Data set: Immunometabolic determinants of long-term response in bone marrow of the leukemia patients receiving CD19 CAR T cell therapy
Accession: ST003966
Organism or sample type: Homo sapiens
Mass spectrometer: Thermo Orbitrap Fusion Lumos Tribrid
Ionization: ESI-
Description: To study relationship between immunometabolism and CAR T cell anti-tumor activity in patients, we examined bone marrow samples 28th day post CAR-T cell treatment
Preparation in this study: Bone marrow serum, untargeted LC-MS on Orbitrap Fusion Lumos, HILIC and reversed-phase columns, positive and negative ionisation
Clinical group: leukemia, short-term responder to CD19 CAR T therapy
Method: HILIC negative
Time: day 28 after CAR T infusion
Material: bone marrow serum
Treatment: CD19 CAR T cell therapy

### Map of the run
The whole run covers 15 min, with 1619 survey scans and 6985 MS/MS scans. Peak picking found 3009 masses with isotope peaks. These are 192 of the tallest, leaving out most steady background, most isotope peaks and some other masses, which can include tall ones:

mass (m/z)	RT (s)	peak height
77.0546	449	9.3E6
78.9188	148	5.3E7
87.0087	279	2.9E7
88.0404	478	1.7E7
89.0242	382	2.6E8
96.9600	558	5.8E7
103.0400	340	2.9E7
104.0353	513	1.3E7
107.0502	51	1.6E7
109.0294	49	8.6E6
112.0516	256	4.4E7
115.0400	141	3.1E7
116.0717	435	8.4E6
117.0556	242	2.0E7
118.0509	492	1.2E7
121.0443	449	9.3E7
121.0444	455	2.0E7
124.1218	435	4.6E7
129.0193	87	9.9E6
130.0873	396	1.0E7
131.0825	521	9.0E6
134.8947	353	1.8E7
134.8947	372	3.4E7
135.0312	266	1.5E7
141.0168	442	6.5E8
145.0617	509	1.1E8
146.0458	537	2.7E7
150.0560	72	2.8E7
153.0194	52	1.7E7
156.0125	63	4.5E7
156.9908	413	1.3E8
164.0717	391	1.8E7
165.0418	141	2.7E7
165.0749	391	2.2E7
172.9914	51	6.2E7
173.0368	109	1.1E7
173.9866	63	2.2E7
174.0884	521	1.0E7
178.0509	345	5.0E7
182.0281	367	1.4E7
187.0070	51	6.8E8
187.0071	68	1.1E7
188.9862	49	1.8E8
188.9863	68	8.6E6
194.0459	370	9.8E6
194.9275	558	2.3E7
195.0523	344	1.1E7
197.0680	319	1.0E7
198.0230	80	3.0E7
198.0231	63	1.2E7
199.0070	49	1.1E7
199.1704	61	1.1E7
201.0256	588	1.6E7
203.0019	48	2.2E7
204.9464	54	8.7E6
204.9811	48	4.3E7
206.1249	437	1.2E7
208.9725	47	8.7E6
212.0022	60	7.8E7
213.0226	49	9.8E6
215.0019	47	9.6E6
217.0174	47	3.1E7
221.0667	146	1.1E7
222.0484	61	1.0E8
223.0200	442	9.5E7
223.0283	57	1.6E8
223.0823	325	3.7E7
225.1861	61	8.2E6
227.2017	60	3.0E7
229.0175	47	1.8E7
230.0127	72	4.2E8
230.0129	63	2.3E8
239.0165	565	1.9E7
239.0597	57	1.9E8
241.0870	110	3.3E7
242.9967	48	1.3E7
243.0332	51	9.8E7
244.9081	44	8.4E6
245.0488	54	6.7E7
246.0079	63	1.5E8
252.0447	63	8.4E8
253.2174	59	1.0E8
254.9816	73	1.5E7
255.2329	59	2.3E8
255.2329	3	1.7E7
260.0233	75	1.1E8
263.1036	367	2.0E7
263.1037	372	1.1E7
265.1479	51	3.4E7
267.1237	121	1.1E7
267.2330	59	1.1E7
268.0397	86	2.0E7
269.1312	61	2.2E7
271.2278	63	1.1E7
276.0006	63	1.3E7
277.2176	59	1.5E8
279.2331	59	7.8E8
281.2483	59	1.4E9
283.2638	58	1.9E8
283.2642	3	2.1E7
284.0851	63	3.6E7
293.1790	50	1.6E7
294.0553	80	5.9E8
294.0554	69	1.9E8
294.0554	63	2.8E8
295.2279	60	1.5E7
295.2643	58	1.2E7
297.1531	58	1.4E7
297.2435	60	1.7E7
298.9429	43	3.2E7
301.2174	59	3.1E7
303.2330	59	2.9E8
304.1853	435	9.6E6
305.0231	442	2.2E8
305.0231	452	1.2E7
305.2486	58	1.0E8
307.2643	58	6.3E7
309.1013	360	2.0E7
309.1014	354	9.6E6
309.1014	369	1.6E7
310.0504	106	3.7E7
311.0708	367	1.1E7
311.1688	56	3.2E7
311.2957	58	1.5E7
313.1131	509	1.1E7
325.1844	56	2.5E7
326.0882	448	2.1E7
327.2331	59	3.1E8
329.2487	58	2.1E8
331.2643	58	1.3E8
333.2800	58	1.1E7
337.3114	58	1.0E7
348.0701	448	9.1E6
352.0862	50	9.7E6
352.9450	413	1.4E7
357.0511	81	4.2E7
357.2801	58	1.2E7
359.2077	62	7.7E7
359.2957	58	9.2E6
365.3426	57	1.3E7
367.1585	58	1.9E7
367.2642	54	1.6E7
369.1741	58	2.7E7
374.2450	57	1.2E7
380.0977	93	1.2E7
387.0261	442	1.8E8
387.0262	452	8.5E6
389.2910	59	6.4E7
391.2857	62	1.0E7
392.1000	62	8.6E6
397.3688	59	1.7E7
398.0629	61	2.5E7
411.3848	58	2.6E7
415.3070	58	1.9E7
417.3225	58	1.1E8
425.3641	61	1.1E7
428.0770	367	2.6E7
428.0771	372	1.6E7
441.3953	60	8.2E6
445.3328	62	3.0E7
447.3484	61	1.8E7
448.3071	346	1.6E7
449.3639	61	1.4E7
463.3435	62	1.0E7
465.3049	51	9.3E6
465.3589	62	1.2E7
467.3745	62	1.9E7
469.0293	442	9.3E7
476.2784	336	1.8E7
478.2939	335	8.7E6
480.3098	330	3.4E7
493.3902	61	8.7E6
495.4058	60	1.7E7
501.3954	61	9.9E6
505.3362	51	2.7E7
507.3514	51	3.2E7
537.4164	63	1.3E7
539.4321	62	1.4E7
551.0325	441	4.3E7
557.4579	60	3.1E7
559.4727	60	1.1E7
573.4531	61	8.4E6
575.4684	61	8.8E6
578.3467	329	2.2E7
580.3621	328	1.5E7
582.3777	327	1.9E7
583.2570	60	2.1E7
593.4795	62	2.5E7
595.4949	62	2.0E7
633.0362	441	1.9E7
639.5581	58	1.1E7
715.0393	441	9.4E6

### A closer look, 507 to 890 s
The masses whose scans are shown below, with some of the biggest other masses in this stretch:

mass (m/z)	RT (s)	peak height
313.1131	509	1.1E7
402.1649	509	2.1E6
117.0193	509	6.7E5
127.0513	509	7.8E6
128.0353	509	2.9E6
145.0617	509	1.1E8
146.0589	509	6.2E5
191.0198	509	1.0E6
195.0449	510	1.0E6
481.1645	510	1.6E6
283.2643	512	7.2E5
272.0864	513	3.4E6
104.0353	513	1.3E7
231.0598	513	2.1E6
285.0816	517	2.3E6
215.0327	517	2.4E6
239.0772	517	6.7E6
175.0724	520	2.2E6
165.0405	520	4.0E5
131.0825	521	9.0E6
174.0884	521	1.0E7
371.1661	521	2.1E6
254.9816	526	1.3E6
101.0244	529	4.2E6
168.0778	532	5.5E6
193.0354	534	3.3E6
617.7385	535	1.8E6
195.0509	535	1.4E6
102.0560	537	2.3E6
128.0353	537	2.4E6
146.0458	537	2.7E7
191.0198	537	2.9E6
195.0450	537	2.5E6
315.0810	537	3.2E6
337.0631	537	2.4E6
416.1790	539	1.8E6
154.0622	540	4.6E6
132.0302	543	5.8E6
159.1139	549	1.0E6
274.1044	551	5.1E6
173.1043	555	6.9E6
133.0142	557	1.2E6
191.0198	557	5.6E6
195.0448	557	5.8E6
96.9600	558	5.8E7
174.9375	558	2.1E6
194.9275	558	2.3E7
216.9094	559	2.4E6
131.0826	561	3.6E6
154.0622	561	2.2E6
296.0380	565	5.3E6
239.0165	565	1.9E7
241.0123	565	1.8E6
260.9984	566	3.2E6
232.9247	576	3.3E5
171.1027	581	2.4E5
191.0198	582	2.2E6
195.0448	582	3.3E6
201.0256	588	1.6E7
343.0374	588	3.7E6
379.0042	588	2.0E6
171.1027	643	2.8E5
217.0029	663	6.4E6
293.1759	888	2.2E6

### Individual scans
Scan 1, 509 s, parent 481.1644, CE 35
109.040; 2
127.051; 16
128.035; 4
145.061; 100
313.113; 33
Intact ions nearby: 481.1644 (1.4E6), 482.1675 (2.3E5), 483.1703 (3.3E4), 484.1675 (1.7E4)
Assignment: Probably not a sample metabolite as such: magnesium adduct ion, MgC15H29N4O12-.

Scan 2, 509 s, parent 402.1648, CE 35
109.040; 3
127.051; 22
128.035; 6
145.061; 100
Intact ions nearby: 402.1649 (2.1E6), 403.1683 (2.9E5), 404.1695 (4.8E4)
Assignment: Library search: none. Formula: undetermined. Small ions: 145.061 C5H9N2O3-, 128.035 C5H6NO3-, 127.051 C5H7N2O2-.

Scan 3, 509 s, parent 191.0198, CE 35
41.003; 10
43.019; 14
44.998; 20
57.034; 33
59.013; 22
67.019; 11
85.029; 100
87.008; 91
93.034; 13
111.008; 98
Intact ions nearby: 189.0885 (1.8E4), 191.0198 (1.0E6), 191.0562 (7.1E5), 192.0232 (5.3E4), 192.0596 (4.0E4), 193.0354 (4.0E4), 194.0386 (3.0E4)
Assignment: Neutral formula C6H8O7 ([M-H]-); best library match Citric acid, SMILES O=C(O)CC(O)(CC(=O)O)C(=O)O. Belongs to Organic acids and derivatives / Carboxylic acids and derivatives.
Annotated peaks: 111.008 C5H3O3- loss of CH4O4; 87.008 C3H3O3-; 85.029 C4H5O2-; 67.019 C4H3O-; 59.013 C2H3O2- acetate or sugar cross-ring ion; 57.034 C3H5O-; 43.019 C2H3O-; 41.003 C2HO-

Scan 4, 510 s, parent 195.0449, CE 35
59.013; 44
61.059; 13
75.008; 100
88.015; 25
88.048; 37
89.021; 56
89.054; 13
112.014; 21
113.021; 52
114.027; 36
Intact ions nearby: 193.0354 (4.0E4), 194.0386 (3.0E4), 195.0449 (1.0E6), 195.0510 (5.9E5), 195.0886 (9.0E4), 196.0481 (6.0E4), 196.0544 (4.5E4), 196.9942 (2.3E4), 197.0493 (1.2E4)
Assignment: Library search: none. Formula: undetermined. Small ions: 75.008 C2H3O3-, 59.013 C2H3O2-.

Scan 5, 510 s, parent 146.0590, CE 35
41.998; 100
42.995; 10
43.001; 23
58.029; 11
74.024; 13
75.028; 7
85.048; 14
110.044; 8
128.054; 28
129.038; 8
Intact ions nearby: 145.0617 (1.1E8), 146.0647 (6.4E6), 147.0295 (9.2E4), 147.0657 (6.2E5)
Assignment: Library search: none. Formula: undetermined. Small ions: 58.029 C2H4NO-. The spectrum may be mixed.

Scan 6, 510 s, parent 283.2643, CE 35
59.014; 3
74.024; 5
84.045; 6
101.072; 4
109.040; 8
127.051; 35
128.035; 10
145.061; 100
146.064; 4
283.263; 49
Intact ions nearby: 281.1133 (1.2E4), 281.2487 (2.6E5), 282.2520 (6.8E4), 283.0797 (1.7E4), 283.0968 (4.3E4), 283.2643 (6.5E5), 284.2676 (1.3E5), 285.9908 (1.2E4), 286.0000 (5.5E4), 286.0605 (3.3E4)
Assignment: Likely formula C18H36O2 ([M-H]-, ion C18H35O2-). Much of the strong signal is not assigned to this ion.

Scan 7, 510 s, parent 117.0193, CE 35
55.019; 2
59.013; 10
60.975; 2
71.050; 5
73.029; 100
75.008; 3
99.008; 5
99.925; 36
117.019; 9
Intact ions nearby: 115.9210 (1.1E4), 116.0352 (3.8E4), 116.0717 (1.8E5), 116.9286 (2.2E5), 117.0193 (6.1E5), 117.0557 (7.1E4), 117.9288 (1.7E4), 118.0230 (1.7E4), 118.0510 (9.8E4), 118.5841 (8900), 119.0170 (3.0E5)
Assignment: The ion is C4H5O4-.
Annotated peaks: 117.019 precursor; 99.008 C4H3O3- loss of H2O; 73.029 C3H5O2- loss of CO2; 59.013 C2H3O2- loss of C2H2O2

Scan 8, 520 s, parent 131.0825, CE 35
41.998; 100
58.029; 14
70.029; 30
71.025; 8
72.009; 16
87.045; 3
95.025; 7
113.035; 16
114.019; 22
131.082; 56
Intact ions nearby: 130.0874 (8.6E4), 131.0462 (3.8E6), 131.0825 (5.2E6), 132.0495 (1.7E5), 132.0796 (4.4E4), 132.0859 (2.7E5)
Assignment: The ion is C5H11N2O2-.
Annotated peaks: 131.082 precursor; 72.009 C2H2NO2- loss of C3H9N; 71.025 C2H3N2O- loss of C3H8O; 70.029 C3H4NO- loss of C2H7NO; 58.029 C2H4NO- loss of C3H7NO; 41.998 CNO- loss of C4H11NO

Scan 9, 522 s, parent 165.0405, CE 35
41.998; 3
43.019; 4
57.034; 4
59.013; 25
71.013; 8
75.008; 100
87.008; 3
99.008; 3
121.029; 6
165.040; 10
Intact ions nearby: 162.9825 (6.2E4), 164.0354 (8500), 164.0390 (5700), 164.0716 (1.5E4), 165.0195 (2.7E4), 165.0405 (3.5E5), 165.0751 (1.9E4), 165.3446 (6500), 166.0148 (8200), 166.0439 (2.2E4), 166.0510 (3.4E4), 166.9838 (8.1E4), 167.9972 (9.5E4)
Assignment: The ion is C5H9O6-. Class: Organooxygen compounds.
Annotated peaks: 165.040 precursor; 75.008 C2H3O3- loss of C3H6O3; 71.013 C3H3O2- loss of C2H6O4; 59.013 C2H3O2-; 57.034 C3H5O-; 43.019 C2H3O-

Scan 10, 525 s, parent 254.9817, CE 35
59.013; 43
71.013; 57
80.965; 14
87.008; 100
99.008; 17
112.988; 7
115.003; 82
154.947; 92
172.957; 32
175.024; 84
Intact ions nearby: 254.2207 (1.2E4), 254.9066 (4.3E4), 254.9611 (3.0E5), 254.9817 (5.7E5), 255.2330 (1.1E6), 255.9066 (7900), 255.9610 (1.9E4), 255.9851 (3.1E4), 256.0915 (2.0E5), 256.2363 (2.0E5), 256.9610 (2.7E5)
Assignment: Likely formula C6H8O9S ([M-H]-, ion C6H7O9S-).
Annotated peaks: 175.024 C6H7O6- loss of SO3; 115.003 C4H3O4-; 112.988 C4HO4-; 99.008 C4H3O3-; 87.008 C3H3O3-; 80.965 HO3S-; 71.013 C3H3O2-; 59.013 C2H3O2-
Possible structures for C6H8O9S [M-H]- (probability): Ascorbic acid 3-sulfate, O=C1OC(C(O)CO)C(OS(=O)(=O)O)=C1O, p=0.11; ascorbic acid 2-sulfate, O=C1OC(C(O)CO)C(O)=C1OS(=O)(=O)O, p=0.11; not listed, p=0.78

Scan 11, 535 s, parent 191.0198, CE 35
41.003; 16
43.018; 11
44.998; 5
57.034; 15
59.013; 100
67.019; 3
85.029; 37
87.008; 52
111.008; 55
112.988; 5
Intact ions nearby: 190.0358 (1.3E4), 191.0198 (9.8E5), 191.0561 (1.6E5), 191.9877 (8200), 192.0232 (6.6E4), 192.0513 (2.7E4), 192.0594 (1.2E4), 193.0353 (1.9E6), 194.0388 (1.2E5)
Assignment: Level 3: C6H8O7 | [M-H]- | Citric acid or isomer | O=C(O)CC(O)(CC(=O)O)C(=O)O.
Annotated peaks: 111.008 C5H3O3- loss of CH4O4; 87.008 C3H3O3-; 85.029 C4H5O2-; 67.019 C4H3O-; 59.013 C2H3O2-; 57.034 C3H5O-; 44.998 CHO2-; 43.018 C2H3O-; 41.003 C2HO-

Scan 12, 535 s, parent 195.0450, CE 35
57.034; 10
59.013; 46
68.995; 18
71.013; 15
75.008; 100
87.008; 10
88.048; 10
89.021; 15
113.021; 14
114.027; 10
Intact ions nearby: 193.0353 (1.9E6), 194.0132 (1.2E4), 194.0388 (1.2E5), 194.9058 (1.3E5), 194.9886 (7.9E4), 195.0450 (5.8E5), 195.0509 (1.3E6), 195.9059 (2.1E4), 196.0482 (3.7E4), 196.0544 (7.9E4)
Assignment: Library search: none. Formula: undetermined. Small ions: 87.008 C3H3O3-, 75.008 C2H3O3-, 71.013 C3H3O2-, 59.013 C2H3O2-, 57.034 C3H5O-. The spectrum may be mixed.

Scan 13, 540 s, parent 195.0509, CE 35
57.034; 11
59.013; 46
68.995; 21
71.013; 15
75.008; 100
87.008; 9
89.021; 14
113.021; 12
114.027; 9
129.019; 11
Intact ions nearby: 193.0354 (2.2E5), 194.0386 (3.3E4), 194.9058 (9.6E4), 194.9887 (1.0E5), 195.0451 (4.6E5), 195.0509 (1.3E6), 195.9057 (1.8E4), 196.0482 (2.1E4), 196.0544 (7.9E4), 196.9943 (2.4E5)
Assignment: [M-H]- of C6H12O7. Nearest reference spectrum Gluconic acid, O=C(O)C(O)C(O)C(O)C(O)CO; the fit is partial, so an isomer is as likely.
Annotated peaks: 129.019 C5H5O4-; 87.008 C3H3O3-; 75.008 C2H3O3-; 71.013 C3H3O2-; 59.013 C2H3O2-; 57.034 C3H5O-

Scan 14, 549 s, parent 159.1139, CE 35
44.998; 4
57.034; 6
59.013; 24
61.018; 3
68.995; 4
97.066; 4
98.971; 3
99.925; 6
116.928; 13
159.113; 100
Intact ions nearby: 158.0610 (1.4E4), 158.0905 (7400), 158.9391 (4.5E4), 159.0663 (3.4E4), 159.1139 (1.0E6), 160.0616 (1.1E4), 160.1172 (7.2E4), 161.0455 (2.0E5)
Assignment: Likely formula C7H16N2O2 ([M-H]-, ion C7H15N2O2-).
Annotated peaks: 159.113 precursor; 97.066 C6H9O- loss of CH6N2O; 59.013 C2H3O2-; 57.034 C3H5O-; 44.998 CHO2-

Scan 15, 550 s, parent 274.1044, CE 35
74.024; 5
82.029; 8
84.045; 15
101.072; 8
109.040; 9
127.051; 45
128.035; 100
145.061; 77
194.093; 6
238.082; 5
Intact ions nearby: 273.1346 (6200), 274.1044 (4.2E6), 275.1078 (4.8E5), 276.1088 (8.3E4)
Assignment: The ion is C10H16N3O6-. Class: Carboxylic acids and derivatives.
Annotated peaks: 238.082 C10H12N3O4- loss of 2 H2O; 194.093 C9H12N3O2- loss of CH4O4; 145.061 C5H9N2O3-; 128.035 C5H6NO3-; 127.051 C5H7N2O2-; 109.040 C5H5N2O-; 101.072 C4H9N2O-; 84.045 C4H6NO-; 82.029 C4H4NO-; 74.024 C2H4NO2-

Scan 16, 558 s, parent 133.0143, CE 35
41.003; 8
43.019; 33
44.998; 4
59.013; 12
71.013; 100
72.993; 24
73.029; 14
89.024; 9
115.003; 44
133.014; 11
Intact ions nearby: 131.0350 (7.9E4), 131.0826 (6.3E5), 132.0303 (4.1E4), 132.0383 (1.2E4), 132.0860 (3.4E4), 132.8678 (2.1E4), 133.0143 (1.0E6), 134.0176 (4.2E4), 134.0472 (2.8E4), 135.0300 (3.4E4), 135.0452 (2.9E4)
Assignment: Putatively Malic acid (C4H6O5, [M-H]-): O=C(O)CC(O)C(=O)O. (Organic acids and derivatives > Hydroxy acids and derivatives).
Annotated peaks: 133.014 precursor; 115.003 C4H3O4- loss of H2O; 89.024 C3H5O3- loss of CO2; 72.993 C2HO3- loss of C2H4O2; 71.013 C3H3O2- loss of CH2O3; 59.013 C2H3O2- acetate or sugar cross-ring ion; 44.998 CHO2- loss of C3H4O3; 43.019 C2H3O- loss of C2H2O4; 41.003 C2HO- loss of C2H4O4

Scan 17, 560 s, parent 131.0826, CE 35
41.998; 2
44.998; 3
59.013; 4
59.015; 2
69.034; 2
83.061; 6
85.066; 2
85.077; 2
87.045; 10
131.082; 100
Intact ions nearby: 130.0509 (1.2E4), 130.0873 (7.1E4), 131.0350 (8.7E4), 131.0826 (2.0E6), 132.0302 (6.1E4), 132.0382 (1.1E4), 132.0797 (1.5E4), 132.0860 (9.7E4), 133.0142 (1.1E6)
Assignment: The ion is C5H11N2O2-.
Annotated peaks: 131.082 precursor; 87.045 C4H7O2- loss of CH4N2; 85.077 C4H9N2- loss of CH2O2; 83.061 C4H7N2- loss of CH4O2; 69.034 C4H5O- loss of CH6N2O; 59.013 C2H3O2- loss of C3H8N2; 44.998 CHO2- loss of C4H10N2; 41.998 CNO- loss of C4H11NO

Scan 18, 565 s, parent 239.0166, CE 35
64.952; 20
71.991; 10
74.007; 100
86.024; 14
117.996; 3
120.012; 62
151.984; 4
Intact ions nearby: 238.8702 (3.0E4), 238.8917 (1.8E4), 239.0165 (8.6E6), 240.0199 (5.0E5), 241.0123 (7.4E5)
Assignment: Neutral formula C6H12N2O4S2 ([M-H]-); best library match Cystine, SMILES NC(CSSCC(N)C(=O)O)C(=O)O. Class: Carboxylic acids and derivatives.
Annotated peaks: 151.984 C3H6NO2S2- loss of C3H5NO2; 120.012 C3H6NO2S-; 117.996 C3H4NO2S-; 86.024 C3H4NO2-; 74.007 C2H4NS-; 71.991 C2H2NS-; 64.952 HS2-

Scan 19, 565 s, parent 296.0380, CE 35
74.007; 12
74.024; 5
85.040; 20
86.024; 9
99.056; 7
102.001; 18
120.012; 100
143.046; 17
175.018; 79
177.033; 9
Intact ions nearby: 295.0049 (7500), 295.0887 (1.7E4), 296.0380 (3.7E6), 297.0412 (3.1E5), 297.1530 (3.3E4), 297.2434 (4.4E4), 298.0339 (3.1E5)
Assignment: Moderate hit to Cystinylglycine, NC(CSSCC(N)C(=O)NCC(=O)O)C(=O)O; C8H15N3O5S2 as [M-H]-. The formula is firmer than the structure. (Organic acids and derivatives / Carboxylic acids and derivatives).
Annotated peaks: 177.033 C5H9N2O3S-; 175.018 C5H7N2O3S-; 143.046 C5H7N2O3-; 120.012 C3H6NO2S-; 102.001 C3H4NOS-; 86.024 C3H4NO2-; 85.040 C3H5N2O-; 74.007 C2H4NS-

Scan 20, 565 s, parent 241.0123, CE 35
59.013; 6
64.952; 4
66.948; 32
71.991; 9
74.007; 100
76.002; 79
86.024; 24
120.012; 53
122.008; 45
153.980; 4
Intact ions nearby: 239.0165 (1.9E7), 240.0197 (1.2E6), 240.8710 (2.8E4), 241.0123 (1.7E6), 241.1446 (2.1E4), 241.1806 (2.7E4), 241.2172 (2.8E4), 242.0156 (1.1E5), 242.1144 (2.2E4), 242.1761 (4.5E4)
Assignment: Best ion formula, uncertain: C6H10O8P-. Possibly formed in the source. Much of the strong signal is not assigned to this ion.

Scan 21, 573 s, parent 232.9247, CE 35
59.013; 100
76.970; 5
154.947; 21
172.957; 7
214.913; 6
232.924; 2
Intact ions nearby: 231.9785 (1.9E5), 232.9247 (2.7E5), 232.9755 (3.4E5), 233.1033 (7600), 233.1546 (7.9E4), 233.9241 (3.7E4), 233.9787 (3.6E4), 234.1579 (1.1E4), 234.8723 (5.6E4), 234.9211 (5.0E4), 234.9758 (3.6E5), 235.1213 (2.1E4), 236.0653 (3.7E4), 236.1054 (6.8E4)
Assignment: Likely inorganic or metal-containing ion. This scan alone may not settle the call. The spectrum may be mixed.

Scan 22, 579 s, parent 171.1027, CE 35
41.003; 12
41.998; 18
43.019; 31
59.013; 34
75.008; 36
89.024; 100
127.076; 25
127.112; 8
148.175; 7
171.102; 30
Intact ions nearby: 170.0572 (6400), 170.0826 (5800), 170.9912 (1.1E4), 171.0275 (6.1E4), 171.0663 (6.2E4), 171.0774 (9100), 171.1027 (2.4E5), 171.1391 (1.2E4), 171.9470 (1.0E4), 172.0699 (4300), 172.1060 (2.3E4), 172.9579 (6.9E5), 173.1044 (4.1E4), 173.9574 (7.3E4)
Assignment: The ion is C9H15O3-.
Annotated peaks: 171.102 precursor; 127.112 C8H15O- loss of CO2; 127.076 C7H11O2- loss of C2H4O; 89.024 C3H5O3- loss of C6H10; 75.008 C2H3O3- loss of C7H12; 59.013 C2H3O2-; 43.019 C2H3O-; 41.003 C2HO-

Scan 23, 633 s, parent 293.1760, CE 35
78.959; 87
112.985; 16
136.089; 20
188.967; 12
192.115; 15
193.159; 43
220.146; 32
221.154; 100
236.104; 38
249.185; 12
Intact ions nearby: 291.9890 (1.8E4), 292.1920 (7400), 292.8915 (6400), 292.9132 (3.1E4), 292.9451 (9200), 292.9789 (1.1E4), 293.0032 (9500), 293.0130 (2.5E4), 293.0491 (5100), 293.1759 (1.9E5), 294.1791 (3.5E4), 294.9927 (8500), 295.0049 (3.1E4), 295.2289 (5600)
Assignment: Likely formula C17H26O4 ([M-H]-, ion C17H25O4-).
Annotated peaks: 249.185 C16H25O2- loss of CO2; 236.104 C13H16O4-•; 221.154 C14H21O2- loss of C3H4O2; 220.146 C14H20O2-•; 193.159 C13H21O-; 192.115 C12H16O2-•; 136.089 C9H12O-•
Possible structures for C17H26O4 [M-H]- (probability): CC(C)(C)C1=CC(O)(CCC(=O)O)C=C(C(C)(C)C)C1=O, p=0.26; 2-(3,5-ditert-butyl-4-hydroxyphenoxy)propanoic acid, CC(Oc1cc(C(C)(C)C)c(O)c(C(C)(C)C)c1)C(=O)O, p=0.03; not listed, p=0.71

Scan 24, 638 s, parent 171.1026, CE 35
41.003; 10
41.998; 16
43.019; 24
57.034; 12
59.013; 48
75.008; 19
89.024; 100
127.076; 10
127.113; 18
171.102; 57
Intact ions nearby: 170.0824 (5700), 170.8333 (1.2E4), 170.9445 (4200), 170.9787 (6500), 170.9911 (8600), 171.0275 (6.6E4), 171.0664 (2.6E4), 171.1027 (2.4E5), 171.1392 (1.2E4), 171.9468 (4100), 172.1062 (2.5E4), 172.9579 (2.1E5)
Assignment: The ion is C9H15O3-.
Annotated peaks: 171.102 precursor; 127.113 C8H15O- loss of CO2; 127.076 C7H11O2- loss of C2H4O; 89.024 C3H5O3- loss of C6H10; 75.008 C2H3O3- loss of C7H12; 59.013 C2H3O2-; 57.034 C3H5O-; 43.019 C2H3O-; 41.003 C2HO-

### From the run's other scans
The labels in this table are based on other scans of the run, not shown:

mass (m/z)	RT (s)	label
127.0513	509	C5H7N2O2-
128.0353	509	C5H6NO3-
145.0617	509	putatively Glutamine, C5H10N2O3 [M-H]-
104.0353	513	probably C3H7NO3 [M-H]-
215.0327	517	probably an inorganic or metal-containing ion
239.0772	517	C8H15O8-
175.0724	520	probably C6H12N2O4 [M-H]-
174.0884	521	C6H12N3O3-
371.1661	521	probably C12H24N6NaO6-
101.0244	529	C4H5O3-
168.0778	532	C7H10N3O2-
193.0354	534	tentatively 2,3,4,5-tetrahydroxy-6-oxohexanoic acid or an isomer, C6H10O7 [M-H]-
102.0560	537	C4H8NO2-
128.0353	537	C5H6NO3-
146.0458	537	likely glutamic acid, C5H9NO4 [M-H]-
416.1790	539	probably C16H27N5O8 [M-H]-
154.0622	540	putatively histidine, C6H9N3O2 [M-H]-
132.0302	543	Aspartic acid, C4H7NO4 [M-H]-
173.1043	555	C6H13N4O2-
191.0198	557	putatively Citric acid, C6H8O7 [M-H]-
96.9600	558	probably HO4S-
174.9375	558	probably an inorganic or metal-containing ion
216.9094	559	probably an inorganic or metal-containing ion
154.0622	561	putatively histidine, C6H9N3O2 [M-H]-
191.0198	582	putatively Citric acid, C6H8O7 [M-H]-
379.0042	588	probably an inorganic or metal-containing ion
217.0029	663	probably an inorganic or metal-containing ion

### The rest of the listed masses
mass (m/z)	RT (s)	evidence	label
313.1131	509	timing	probably [2M+Na-2H]- of the molecule that gives 145.0617 (putatively Glutamine)
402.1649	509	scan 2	no label
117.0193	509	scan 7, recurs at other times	C4H5O4- (perhaps background, or a peak's tail)
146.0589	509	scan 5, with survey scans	probably an isotope peak of 145.0617
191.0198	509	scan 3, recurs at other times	putatively Citric acid, C6H8O7 [M-H]- (perhaps background, or a peak's tail)
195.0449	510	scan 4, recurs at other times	no label (perhaps background, or a peak's tail)
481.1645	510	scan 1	probably a magnesium adduct ion
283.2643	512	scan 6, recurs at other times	probably C18H36O2 [M-H]- (the spectrum may be mixed) (perhaps background, or a peak's tail)
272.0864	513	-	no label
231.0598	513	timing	probably [2M+Na-2H]- of the molecule that gives 104.0353 (C3H7NO3)
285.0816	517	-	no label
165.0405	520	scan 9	C5H9O6-
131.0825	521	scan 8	C5H11N2O2-
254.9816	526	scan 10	probably C6H8O9S [M-H]-
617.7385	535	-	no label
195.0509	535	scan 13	tentatively Gluconic acid or an isomer, C6H12O7 [M-H]-
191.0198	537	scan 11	tentatively Citric acid or an isomer, C6H8O7 [M-H]-
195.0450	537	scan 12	no label
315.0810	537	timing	probably [2M+Na-2H]- of the molecule that gives 146.0458 (likely glutamic acid)
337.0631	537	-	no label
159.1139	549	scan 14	probably C7H16N2O2 [M-H]-
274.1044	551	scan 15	C10H16N3O6-
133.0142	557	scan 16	putatively Malic acid, C4H6O5 [M-H]-
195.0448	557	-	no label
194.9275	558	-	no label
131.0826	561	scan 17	C5H11N2O2-
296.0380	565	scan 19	tentatively Cystinylglycine or an isomer, C8H15N3O5S2 [M-H]-
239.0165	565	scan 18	putatively Cystine, C6H12N2O4S2 [M-H]-
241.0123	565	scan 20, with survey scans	probably an isotope peak of 239.0165, and not the ion that its scan alone suggests
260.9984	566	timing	probably [M+Na-2H]- of the molecule that gives 239.0165 (putatively Cystine)
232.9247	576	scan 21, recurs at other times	probably an inorganic or metal-containing ion (perhaps background, or a peak's tail)
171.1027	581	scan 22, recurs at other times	C9H15O3- (perhaps background, or a peak's tail)
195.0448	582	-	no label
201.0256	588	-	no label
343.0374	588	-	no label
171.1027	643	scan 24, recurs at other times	C9H15O3- (perhaps background, or a peak's tail)
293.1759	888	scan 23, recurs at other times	probably C17H26O4 [M-H]- (perhaps background, or a peak's tail)

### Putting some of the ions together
- At 509 s, 2 masses probably come from one molecule, putatively Glutamine (C5H10N2O3): 145.0617 [M-H]- and 313.1131 [2M+Na-2H]-.
- At 513 s, 2 masses probably come from one molecule, C3H7NO3: 104.0353 [M-H]- and 231.0598 [2M+Na-2H]-.
- At 537 s, 2 masses probably come from one molecule, likely glutamic acid (C5H9NO4): 146.0458 [M-H]- and 315.0810 [2M+Na-2H]-.
- At 565 s, 2 masses probably come from one molecule, putatively Cystine (C6H12N2O4S2): 239.0165 [M-H]- and 260.9984 [M+Na-2H]-.